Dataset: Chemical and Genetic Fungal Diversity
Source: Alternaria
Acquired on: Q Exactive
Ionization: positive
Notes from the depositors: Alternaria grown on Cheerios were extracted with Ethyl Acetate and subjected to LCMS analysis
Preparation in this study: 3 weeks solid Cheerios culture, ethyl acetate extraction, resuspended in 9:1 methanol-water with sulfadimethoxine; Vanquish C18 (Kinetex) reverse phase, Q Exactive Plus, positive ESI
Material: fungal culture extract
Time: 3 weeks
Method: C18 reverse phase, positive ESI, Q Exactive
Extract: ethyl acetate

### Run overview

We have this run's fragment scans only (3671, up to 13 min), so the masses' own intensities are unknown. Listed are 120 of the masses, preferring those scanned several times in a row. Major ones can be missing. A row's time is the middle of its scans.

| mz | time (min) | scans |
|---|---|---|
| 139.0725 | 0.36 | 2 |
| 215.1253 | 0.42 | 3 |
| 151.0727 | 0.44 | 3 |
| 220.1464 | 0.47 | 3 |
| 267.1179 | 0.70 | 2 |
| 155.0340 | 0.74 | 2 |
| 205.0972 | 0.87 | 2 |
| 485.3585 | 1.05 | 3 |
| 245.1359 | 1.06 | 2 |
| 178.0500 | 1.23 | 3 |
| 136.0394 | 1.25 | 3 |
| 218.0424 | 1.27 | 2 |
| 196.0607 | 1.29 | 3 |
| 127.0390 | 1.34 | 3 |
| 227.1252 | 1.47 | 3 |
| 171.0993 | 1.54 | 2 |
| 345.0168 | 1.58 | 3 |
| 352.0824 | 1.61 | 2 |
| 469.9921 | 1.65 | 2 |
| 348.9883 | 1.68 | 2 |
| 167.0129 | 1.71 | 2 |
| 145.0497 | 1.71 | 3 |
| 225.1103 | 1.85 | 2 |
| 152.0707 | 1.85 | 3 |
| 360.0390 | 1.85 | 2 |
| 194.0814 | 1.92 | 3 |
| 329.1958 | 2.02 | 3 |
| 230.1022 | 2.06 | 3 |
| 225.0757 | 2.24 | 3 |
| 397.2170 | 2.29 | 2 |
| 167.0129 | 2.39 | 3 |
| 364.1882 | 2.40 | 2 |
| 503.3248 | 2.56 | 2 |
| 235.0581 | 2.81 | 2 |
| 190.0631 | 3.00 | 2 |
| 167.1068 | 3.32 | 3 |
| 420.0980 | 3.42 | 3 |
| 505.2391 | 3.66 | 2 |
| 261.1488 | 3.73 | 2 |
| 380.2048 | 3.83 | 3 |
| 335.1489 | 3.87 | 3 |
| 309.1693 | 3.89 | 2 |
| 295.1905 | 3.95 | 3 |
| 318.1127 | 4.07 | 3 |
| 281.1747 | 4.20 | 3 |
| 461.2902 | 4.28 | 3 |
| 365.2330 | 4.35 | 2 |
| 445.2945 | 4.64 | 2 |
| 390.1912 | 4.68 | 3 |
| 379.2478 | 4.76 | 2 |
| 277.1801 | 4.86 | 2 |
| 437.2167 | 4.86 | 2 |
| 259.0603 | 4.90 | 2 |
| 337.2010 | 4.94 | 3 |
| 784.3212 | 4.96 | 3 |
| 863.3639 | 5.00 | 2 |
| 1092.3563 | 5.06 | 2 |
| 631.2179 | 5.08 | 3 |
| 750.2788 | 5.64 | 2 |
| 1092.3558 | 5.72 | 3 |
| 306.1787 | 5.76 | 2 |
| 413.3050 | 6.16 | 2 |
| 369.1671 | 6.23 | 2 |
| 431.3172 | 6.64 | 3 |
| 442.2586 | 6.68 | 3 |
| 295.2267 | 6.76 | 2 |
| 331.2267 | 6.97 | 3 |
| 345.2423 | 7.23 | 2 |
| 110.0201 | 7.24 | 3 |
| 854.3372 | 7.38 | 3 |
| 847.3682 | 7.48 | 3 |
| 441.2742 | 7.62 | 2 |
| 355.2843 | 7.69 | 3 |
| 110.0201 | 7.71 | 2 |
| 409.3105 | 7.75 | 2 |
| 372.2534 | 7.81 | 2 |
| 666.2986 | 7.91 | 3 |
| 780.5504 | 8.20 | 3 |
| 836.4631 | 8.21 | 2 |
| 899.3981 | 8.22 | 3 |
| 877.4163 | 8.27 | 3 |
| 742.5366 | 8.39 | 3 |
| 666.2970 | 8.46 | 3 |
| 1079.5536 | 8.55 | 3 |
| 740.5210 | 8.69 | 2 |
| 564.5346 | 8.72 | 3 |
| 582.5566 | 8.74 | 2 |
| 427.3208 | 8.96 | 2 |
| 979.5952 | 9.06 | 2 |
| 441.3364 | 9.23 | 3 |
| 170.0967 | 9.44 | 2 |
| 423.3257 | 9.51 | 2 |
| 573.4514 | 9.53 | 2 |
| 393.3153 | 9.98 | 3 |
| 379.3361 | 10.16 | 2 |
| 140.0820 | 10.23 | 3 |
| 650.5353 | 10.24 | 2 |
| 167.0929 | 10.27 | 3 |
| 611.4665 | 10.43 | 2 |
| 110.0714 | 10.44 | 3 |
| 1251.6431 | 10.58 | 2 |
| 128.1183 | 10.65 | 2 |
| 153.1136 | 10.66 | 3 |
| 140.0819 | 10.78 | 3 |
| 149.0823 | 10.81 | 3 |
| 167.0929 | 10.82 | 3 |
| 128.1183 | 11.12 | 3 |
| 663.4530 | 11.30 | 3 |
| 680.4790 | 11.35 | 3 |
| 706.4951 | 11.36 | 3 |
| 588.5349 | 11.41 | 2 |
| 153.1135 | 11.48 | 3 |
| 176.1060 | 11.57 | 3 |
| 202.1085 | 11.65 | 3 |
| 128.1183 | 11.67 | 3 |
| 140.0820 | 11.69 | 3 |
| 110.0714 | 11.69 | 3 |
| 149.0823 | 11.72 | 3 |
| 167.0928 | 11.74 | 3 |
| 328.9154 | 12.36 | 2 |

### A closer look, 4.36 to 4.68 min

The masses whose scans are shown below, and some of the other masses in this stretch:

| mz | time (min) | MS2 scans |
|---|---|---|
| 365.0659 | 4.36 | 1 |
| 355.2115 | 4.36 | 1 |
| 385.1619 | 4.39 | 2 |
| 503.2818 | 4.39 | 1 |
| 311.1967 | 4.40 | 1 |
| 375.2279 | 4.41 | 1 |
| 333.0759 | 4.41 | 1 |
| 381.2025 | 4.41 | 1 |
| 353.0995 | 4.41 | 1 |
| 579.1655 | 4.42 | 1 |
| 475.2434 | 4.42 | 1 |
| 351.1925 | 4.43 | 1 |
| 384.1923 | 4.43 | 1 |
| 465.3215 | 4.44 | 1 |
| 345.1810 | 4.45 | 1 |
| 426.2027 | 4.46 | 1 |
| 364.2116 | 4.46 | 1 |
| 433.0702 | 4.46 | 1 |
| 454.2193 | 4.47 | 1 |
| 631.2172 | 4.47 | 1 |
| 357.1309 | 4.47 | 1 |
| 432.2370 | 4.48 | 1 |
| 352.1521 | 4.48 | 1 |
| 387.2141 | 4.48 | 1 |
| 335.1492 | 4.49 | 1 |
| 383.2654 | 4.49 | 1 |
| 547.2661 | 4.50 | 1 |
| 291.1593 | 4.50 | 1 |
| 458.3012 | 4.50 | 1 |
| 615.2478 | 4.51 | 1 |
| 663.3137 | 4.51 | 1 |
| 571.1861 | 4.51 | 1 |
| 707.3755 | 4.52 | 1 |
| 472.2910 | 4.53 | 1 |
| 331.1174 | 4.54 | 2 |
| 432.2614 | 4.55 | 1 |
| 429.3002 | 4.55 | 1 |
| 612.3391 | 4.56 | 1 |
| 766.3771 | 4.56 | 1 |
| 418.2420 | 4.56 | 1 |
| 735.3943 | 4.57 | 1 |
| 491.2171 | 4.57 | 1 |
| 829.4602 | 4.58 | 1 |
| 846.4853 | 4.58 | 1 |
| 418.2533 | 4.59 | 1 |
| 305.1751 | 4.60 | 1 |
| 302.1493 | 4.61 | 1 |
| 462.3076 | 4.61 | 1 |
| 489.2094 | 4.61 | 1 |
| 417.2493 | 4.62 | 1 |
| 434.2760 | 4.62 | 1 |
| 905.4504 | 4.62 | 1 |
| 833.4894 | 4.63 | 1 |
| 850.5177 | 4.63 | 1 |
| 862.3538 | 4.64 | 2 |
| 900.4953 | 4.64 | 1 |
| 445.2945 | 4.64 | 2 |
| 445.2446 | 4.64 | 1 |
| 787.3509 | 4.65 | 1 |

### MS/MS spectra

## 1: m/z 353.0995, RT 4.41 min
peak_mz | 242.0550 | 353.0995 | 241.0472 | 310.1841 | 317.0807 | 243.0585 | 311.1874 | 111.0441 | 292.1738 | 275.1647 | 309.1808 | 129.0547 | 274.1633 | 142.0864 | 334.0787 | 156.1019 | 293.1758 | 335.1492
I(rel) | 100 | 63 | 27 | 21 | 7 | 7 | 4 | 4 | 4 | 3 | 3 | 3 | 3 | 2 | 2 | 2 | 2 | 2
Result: Ion formula probably C18H18NaO6+. This scan alone may not settle the call.
Peak formulas, by exact mass: m/z 241.0472 C12H10NaO4+; m/z 242.0550 C12H11NaO4+•; m/z 353.0995 precursor

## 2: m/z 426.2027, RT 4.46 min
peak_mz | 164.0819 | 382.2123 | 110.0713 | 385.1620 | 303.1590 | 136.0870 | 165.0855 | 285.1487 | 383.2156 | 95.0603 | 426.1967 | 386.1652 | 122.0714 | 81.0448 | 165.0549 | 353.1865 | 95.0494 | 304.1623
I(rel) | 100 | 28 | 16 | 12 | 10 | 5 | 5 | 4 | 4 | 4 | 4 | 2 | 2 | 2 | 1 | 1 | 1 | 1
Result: Candidate ion formulas, none certain: C23H28N3O5+ 0.49. Losses from the precursor: CO2 to 382.2123. Low-mass fragments fit 110.0713 C5H8N3+. Possible markers: 110.0713 (histidine immonium).

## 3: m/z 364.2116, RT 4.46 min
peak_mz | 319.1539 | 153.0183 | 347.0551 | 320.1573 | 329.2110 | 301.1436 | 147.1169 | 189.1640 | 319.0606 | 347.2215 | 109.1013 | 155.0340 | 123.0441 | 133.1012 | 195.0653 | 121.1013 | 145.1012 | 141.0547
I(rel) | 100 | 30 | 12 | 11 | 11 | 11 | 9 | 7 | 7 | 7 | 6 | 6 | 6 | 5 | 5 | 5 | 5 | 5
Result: Candidate ion formulas, none certain: C20H30NO5+ 0.30. Losses from the precursor: C2H7N to 319.1539. Low-mass fragments fit 155.0340 C7H7O4+, 147.1169 C11H15+, 133.1012 C10H13+, 123.0441 C7H7O2+, 121.1013 C9H13+, 109.1013 C8H13+.

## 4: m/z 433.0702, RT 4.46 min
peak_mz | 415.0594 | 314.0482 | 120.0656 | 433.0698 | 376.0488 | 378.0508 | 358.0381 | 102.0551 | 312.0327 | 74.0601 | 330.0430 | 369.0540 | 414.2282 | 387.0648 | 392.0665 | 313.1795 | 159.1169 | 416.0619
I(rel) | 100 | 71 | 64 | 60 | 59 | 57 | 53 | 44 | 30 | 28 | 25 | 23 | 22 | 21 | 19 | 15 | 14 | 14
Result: Likely formula C19H16N2O8S ([M+H]+, ion C19H17N2O8S+).
Peak formulas, by exact mass: m/z 74.0601 C3H8NO+; m/z 102.0551 C4H8NO2+; m/z 312.0327 C16H10NO4S+; m/z 314.0482 C16H12NO4S+; m/z 330.0430 C16H12NO5S+; m/z 358.0381 C17H12NO6S+; m/z 369.0540 C18H13N2O5S+; m/z 376.0488 C17H14NO7S+; m/z 378.0508 C16H14N2O7S+•; m/z 387.0648 C18H15N2O6S+; m/z 392.0665 C17H16N2O7S+•; m/z 415.0594 C19H15N2O7S+; m/z 433.0698 precursor

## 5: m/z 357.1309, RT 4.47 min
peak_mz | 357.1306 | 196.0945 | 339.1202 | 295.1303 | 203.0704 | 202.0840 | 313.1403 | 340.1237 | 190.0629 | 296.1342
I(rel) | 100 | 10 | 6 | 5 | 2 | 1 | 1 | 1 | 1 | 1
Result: Likely formula C18H22O6 ([M+Na]+, ion C18H22NaO6+).
Peak formulas, by exact mass: m/z 203.0704 C12H11O3+; m/z 295.1303 C17H20NaO3+; m/z 313.1403 C17H22NaO4+; m/z 339.1202 C18H20NaO5+; m/z 357.1306 precursor
Structure candidates for C18H22O6 [M+Na]+, most likely first: CC1CCCC(=O)CCC(O)C=Cc2cc(O)cc(O)c2C(=O)O1, p=6%; 6'-hydroxypestalotiopsone C, CC(O)CCCCCc1cc(=O)c2c(CC(=O)O)cc(O)cc2o1, p=4%; none of these, p=90%

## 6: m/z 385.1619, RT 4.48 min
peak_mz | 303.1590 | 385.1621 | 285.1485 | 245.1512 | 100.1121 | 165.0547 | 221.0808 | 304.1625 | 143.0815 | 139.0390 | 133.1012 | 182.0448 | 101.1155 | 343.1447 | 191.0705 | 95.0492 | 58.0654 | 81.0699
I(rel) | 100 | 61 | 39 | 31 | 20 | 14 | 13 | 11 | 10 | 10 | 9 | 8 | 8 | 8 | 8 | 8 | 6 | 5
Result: Likely formula C20H26O6 ([M+Na]+, ion C20H26NaO6+).
Peak formulas, by exact mass: m/z 81.0699 C6H9+; m/z 95.0492 C6H7O+; m/z 133.1012 C10H13+; m/z 139.0390 C7H7O3+; m/z 165.0547 C9H9O3+; m/z 191.0705 C11H11O3+; m/z 221.0808 C12H13O4+; m/z 245.1512 C14H22NaO2+; m/z 285.1485 C18H21O3+; m/z 303.1590 C18H23O4+; m/z 385.1621 precursor

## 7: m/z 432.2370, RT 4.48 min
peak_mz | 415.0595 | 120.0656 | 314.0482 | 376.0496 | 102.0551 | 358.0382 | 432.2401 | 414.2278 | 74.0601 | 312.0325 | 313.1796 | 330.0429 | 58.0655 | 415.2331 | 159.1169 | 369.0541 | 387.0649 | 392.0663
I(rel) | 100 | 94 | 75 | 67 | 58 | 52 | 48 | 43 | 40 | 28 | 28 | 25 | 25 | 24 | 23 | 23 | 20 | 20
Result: Ion formula probably C24H34NO6+.

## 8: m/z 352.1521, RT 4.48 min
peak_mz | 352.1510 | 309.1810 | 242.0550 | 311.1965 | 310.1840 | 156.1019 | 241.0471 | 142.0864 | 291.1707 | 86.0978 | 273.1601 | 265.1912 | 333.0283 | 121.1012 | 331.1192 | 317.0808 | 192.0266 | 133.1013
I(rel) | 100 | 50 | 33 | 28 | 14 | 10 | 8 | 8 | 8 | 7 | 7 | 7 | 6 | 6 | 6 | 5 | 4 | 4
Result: Ion formula probably C19H23NNaO4+.

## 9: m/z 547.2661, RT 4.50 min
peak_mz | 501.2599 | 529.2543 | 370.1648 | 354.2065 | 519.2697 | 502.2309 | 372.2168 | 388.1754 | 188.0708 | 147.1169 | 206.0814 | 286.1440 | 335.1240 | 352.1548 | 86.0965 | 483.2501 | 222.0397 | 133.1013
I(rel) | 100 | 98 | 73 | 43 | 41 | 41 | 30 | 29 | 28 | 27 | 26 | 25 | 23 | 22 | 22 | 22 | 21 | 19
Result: Likely formula C28H38N2O9 ([M+H]+, ion C28H39N2O9+).
Peak formulas, by exact mass: m/z 86.0965 C5H12N+; m/z 133.1013 C10H13+; m/z 147.1169 C11H15+; m/z 188.0708 C11H10NO2+; m/z 206.0814 C11H12NO3+; m/z 222.0397 C10H8NO5+; m/z 286.1440 C17H20NO3+; m/z 335.1240 C16H19N2O6+; m/z 352.1548 C21H22NO4+; m/z 354.2065 C22H28NO3+; m/z 370.1648 C21H24NO5+; m/z 372.2168 C22H30NO4+; m/z 388.1754 C21H26NO6+; m/z 483.2501 C27H35N2O6+; m/z 501.2599 C27H37N2O7+; m/z 502.2309 C26H34N2O8+•; m/z 519.2697 C27H39N2O8+; m/z 529.2543 C28H37N2O8+

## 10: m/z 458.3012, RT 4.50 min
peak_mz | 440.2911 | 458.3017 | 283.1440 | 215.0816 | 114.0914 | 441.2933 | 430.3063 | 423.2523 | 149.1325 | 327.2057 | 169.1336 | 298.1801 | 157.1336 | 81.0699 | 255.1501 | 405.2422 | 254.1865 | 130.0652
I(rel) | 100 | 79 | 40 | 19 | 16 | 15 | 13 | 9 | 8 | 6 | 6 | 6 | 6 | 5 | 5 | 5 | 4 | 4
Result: The ion is C26H40N3O4+.
Peak formulas, by exact mass: m/z 81.0699 C6H9+; m/z 114.0914 C6H12NO+; m/z 130.0652 C9H8N+; m/z 149.1325 C11H17+; m/z 157.1336 C8H17N2O+; m/z 169.1336 C9H17N2O+; m/z 215.0816 C12H11N2O2+; m/z 254.1865 C13H24N3O2+; m/z 255.1501 C16H19N2O+; m/z 283.1440 C17H19N2O2+; m/z 298.1801 C19H24NO2+; m/z 430.3063 C25H40N3O3+; m/z 440.2911 C26H38N3O3+; m/z 458.3017 precursor

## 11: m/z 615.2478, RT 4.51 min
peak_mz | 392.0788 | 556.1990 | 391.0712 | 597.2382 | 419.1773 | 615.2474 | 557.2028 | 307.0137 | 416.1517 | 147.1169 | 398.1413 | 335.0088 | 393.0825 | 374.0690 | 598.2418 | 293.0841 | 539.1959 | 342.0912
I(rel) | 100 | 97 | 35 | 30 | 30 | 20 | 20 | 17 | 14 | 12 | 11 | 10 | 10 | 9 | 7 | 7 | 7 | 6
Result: Candidate ion formulas, none certain: C30H39N4O8S+ 0.14. Losses from the precursor: H2O to 597.2382. Low-mass fragments fit 147.1169 C11H15+.

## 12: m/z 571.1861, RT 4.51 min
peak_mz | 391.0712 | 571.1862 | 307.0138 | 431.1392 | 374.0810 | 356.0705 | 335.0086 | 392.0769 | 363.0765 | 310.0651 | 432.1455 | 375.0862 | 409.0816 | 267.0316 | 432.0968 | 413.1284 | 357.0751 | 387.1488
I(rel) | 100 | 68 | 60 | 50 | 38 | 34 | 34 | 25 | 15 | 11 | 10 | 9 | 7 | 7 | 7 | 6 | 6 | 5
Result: Candidate ion formulas, none certain: C27H31N4O8S+ 0.19.

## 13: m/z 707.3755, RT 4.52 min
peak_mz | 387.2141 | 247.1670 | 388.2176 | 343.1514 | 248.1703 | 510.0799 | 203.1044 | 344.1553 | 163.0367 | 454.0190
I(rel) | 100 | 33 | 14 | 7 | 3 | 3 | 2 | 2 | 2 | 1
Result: Candidate ion formulas, none certain: C39H56NaO10+ 0.13.

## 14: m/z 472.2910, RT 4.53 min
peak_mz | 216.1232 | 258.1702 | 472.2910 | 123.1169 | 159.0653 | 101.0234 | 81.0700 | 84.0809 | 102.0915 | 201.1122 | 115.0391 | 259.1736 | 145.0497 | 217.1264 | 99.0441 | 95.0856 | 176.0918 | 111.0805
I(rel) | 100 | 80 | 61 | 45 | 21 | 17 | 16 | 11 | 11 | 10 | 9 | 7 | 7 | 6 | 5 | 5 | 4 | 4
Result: Ion formula probably C24H42NO8+. This scan alone may not settle the call.
Peak formulas, by exact mass: m/z 81.0700 C6H9+; m/z 84.0809 C5H10N+; m/z 95.0856 C7H11+; m/z 99.0441 C5H7O2+; m/z 101.0234 C4H5O3+; m/z 102.0915 C5H12NO+; m/z 115.0391 C5H7O3+; m/z 123.1169 C9H15+; m/z 145.0497 C6H9O4+; m/z 159.0653 C7H11O4+; m/z 176.0918 C7H14NO4+; m/z 201.1122 C10H17O4+; m/z 216.1232 C10H18NO4+; m/z 258.1702 C13H24NO4+; m/z 472.2910 precursor

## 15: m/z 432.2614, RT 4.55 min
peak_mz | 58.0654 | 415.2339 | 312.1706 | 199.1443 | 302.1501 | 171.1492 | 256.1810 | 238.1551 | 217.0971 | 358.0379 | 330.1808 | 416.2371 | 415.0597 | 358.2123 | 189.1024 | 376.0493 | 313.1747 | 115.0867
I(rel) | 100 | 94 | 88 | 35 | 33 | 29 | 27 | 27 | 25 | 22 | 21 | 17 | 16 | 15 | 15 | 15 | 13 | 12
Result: Tentatively Tentoxin, CC(C)CC1NC(=O)C(C)N(C)C(=O)CNC(=O)C(=Cc2ccccc2)N(C)C1=O or a related isomer (C22H30N4O4, [M+NH4]+). Likely class: Carboxylic acids and derivatives.
Peak formulas, by exact mass: m/z 58.0654 C3H8N+; m/z 115.0867 C5H11N2O+; m/z 171.1492 C9H19N2O+; m/z 189.1024 C11H13N2O+; m/z 199.1443 C10H19N2O2+; m/z 217.0971 C12H13N2O2+; m/z 238.1551 C12H20N3O2+; m/z 256.1810 C16H22N3+; m/z 302.1501 C16H20N3O3+; m/z 312.1706 C18H22N3O2+; m/z 330.1808 C18H24N3O3+; m/z 358.2123 C20H28N3O3+; m/z 415.2339 C22H31N4O4+

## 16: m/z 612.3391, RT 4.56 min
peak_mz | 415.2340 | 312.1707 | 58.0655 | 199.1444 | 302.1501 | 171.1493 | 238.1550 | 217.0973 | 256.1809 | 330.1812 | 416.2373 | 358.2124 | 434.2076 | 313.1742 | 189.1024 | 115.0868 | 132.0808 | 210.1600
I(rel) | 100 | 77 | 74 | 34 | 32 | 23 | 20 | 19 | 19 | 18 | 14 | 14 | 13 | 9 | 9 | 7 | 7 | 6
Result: Ion formula probably C30H47N5NaO7+. Another ion of the same compound would help confirm this.
Peak formulas, by exact mass: m/z 58.0655 C3H8N+; m/z 115.0868 C5H11N2O+; m/z 132.0808 C9H10N+; m/z 171.1493 C9H19N2O+; m/z 189.1024 C11H13N2O+; m/z 199.1444 C10H19N2O2+; m/z 210.1600 C11H20N3O+; m/z 217.0973 C12H13N2O2+; m/z 238.1550 C12H20N3O2+; m/z 256.1809 C16H22N3+; m/z 302.1501 C16H20N3O3+; m/z 312.1707 C18H22N3O2+; m/z 330.1812 C18H24N3O3+; m/z 358.2124 C20H28N3O3+; m/z 415.2340 C22H31N4O4+; m/z 434.2076 C25H31NaO5+•

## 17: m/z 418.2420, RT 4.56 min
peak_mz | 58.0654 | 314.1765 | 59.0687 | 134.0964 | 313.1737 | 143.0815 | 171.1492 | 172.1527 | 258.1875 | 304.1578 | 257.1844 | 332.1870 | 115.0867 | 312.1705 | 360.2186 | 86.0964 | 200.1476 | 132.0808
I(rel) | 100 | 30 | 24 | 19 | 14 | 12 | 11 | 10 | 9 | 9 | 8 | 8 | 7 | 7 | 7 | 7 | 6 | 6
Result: Low-mass fragments fit 171.1492 C9H19N2O+, 143.0815 C6H11N2O2+, 134.0964 C9H12N+, 132.0808 C9H10N+, 115.0867 C5H11N2O+, 86.0964 C5H12N+, 58.0654 C3H8N+.

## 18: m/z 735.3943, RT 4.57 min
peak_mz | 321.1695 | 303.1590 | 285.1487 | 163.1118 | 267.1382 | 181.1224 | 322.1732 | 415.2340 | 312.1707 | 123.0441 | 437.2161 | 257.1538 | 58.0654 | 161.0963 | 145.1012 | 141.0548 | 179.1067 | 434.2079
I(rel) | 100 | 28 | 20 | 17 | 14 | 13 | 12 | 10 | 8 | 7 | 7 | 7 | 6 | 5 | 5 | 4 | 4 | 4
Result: Low-mass fragments fit 163.1118 C11H15O+, 145.1012 C11H13+, 123.0441 C7H7O2+, 58.0654 C3H8N+.

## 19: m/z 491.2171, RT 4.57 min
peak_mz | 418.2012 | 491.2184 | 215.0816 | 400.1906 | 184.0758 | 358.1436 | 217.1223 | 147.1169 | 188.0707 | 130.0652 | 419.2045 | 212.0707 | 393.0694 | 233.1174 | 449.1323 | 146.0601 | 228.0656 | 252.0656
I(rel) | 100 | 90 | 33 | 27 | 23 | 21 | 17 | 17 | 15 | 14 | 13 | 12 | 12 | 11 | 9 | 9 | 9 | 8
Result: Reads as metal adduct ion.

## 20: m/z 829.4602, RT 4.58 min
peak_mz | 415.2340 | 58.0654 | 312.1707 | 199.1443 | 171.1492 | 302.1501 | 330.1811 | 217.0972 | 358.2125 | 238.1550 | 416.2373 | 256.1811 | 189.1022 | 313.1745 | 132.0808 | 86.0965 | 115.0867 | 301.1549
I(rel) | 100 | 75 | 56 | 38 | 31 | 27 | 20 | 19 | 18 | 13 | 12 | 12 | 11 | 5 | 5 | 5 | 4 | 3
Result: Appears at about the same time as scan 15, and together they fit one molecule, C22H30N4O4, as [M+NH4]+ there and [2M+H]+ here. That would make the ion C44H61N8O8+.
Peak formulas, by exact mass: m/z 58.0654 C3H8N+; m/z 86.0965 C5H12N+; m/z 115.0867 C5H11N2O+; m/z 132.0808 C9H10N+; m/z 171.1492 C9H19N2O+; m/z 189.1022 C11H13N2O+; m/z 199.1443 C10H19N2O2+; m/z 217.0972 C12H13N2O2+; m/z 238.1550 C12H20N3O2+; m/z 256.1811 C16H22N3+; m/z 302.1501 C16H20N3O3+; m/z 312.1707 C18H22N3O2+; m/z 330.1811 C18H24N3O3+; m/z 358.2125 C20H28N3O3+

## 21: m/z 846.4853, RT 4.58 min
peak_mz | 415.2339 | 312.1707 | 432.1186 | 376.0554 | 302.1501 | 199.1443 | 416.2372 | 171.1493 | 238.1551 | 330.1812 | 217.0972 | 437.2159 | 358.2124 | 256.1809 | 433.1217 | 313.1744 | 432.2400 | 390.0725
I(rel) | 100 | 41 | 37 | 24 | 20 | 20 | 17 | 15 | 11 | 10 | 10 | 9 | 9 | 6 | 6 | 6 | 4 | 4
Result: Tentatively Tentoxin, CC(C)CC1NC(=O)C(C)N(C)C(=O)CNC(=O)C(=Cc2ccccc2)N(C)C1=O or a related isomer (C22H30N4O4, [2M+NH4]+). Another ion of the same compound would help confirm this.
Peak formulas, by exact mass: m/z 171.1493 C9H19N2O+; m/z 199.1443 C10H19N2O2+; m/z 217.0972 C12H13N2O2+; m/z 238.1551 C12H20N3O2+; m/z 256.1809 C16H22N3+; m/z 302.1501 C16H20N3O3+; m/z 312.1707 C18H22N3O2+; m/z 330.1812 C18H24N3O3+; m/z 358.2124 C20H28N3O3+; m/z 432.1186 C23H18N3O6+; m/z 432.2400 C25H30N5O2+

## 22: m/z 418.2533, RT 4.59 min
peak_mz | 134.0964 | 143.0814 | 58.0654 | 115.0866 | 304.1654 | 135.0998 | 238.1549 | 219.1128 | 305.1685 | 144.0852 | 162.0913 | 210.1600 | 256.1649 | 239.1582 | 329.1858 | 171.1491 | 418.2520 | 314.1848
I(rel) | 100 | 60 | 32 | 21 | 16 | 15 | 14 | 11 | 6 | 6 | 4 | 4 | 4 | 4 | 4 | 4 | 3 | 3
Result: Likely formula C22H32N4O4 ([M+H]+, ion C22H33N4O4+). Likely class: Carboxylic acids and derivatives. The selected precursor is its M+1 isotope peak.

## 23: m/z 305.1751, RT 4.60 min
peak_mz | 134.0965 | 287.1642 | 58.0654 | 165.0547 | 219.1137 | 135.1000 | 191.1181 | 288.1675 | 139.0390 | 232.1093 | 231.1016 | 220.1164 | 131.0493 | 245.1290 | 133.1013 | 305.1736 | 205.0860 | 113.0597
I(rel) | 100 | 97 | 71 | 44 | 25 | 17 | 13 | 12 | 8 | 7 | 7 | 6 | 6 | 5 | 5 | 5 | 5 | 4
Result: The ion is C18H25O4+. This scan alone may not settle the call. Some main peaks are unassigned, so the spectrum may be mixed.

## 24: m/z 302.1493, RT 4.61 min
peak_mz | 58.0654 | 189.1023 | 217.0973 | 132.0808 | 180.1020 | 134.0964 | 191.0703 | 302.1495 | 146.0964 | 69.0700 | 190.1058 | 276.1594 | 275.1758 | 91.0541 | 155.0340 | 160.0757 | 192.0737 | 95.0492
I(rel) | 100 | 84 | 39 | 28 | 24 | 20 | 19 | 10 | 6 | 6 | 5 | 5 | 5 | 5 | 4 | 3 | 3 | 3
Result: Likely formula C16H19N3O3 ([M+H]+, ion C16H20N3O3+).
Peak formulas, by exact mass: m/z 58.0654 C3H8N+; m/z 69.0700 C5H9+; m/z 91.0541 C7H7+; m/z 132.0808 C9H10N+; m/z 134.0964 C9H12N+; m/z 146.0964 C10H12N+; m/z 180.1020 C10H14NO2+; m/z 189.1023 C11H13N2O+; m/z 191.0703 C11H11O3+; m/z 217.0973 C12H13N2O2+; m/z 302.1495 precursor
Structure candidates for C16H19N3O3 [M+H]+, most likely first: CC1C(=O)N(C)C(=Cc2ccccc2)C(=O)NCC(=O)N1C (in silico), p=15%; none of these, p=85%

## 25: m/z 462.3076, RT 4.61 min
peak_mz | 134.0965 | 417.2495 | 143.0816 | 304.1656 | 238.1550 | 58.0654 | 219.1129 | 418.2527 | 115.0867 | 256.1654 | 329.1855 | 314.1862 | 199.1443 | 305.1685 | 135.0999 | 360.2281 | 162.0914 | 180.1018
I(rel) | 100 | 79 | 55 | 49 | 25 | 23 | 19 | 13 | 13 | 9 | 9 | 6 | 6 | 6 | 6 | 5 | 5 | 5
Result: Candidate ion formulas, none certain: C24H40N5O4+ 0.41. Losses from the precursor: C2H7N to 417.2495. Low-mass fragments fit 143.0816 C6H11N2O2+, 134.0965 C9H12N+, 115.0867 C5H11N2O+, 58.0654 C3H8N+.

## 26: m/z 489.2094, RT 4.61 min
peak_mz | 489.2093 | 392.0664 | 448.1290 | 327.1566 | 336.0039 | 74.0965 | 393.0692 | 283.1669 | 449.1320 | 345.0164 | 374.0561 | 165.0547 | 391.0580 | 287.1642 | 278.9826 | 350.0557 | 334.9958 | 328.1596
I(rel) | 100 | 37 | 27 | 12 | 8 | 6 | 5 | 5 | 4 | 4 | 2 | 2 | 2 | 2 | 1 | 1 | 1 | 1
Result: Ion formula probably C24H34NaO9+. Another ion of the same compound would help confirm this.

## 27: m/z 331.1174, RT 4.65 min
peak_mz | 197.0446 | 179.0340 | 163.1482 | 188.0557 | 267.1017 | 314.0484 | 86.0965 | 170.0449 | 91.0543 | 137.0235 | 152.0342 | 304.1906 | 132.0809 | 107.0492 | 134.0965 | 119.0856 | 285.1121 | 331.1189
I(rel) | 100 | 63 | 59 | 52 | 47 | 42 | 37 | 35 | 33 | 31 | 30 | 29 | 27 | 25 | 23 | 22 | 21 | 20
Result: Candidate ion formulas, none certain: C10H25N2O6P2+ 0.30. Losses from the precursor: CH2O2 to 285.1121, CH2O2 + H2O to 267.1017. Low-mass fragments fit 170.0449 C7H8NO4+, 134.0965 C9H12N+, 132.0809 C9H10N+, 119.0856 C9H11+, 107.0492 C7H7O+, 91.0543 C7H7+, 86.0965 C5H12N+. Possible markers: 91.0543 (benzyl or tropylium), 86.0965 (leucine or isoleucine immonium).

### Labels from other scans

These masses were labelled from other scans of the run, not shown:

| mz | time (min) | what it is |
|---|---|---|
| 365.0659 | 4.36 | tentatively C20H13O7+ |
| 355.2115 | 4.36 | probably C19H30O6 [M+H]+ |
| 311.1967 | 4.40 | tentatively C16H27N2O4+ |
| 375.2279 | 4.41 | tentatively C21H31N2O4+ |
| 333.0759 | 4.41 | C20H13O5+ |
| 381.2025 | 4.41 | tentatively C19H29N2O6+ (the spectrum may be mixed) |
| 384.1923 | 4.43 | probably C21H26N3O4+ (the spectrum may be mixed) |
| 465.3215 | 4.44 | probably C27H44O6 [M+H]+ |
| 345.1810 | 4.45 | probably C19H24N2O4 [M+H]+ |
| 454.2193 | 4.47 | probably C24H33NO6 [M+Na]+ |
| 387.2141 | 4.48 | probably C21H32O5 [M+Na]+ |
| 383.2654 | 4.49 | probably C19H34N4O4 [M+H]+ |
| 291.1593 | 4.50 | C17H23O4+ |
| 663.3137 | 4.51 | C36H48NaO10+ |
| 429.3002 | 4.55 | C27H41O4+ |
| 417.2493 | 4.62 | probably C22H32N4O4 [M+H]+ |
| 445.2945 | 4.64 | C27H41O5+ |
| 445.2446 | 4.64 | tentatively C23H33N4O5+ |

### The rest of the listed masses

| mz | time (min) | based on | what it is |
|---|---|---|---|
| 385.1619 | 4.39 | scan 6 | probably C20H26O6 [M+Na]+ |
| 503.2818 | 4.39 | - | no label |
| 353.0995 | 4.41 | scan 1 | tentatively C18H18NaO6+ |
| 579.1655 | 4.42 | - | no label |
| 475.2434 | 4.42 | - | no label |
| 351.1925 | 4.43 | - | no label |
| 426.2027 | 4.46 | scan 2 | no label |
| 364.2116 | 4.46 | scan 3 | no label |
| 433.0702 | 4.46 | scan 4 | probably C19H16N2O8S [M+H]+ |
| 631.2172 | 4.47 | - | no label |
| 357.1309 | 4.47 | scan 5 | probably C18H22O6 [M+Na]+ |
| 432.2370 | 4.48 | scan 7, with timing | probably [M+H]+ of the molecule that gives 454.2193 (C24H33NO6) |
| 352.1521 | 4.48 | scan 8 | tentatively C19H23NNaO4+ |
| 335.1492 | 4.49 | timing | probably [M+H]+ of the molecule that gives 357.1309 (C18H22O6) |
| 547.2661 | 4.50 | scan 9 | probably C28H38N2O9 [M+H]+ |
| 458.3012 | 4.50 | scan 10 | C26H40N3O4+ |
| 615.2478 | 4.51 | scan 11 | no label |
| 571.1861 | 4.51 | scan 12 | no label |
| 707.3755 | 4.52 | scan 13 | no label |
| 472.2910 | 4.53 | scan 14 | tentatively C24H42NO8+ |
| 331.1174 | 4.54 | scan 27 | no label |
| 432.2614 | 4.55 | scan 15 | tentatively Tentoxin or an isomer, C22H30N4O4 [M+NH4]+ |
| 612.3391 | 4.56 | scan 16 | tentatively C30H47N5NaO7+ |
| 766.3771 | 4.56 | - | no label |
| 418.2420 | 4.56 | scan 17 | no label |
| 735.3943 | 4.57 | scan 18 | no label |
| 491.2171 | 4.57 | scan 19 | probably a metal adduct ion |
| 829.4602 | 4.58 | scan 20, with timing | probably [2M+H]+ of the molecule that gives 432.2614 (tentatively Tentoxin or an isomer) |
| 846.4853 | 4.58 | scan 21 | tentatively Tentoxin or an isomer, C22H30N4O4 [2M+NH4]+ |
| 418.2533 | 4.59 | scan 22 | perhaps an isotope peak of C22H33N4O4+ |
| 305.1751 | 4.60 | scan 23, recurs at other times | probably C18H25O4+ (the spectrum may be mixed) (perhaps background, or a peak's tail) |
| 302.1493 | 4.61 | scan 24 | probably C16H19N3O3 [M+H]+ |
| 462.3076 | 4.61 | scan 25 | no label |
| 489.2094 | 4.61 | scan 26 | tentatively C24H34NaO9+ |
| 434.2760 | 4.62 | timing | probably [M+NH4]+ of the molecule that gives 417.2493 (C22H32N4O4) |
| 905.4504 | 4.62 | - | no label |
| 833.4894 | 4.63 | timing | probably [2M+H]+ of the molecule that gives 417.2493 (C22H32N4O4) |
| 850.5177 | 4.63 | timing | probably [2M+NH4]+ of the molecule that gives 417.2493 (C22H32N4O4) |
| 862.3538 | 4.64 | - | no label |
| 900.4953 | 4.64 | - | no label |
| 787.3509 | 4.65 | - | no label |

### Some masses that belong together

- At 4.47 min, 2 masses probably come from one molecule, C24H33NO6: 454.2193 [M+Na]+ and 432.2370 [M+H]+.
- At 4.47 min, 2 masses probably come from one molecule, C18H22O6: 357.1309 [M+Na]+ and 335.1492 [M+H]+.
- At 4.55 min, 2 masses probably come from one molecule, tentatively Tentoxin or an isomer (C22H30N4O4): 432.2614 [M+NH4]+ and 829.4602 [2M+H]+.
- At 4.62 min, 4 masses probably come from one molecule, C22H32N4O4: 417.2493 [M+H]+, 434.2760 [M+NH4]+, 833.4894 [2M+H]+ and 850.5177 [2M+NH4]+.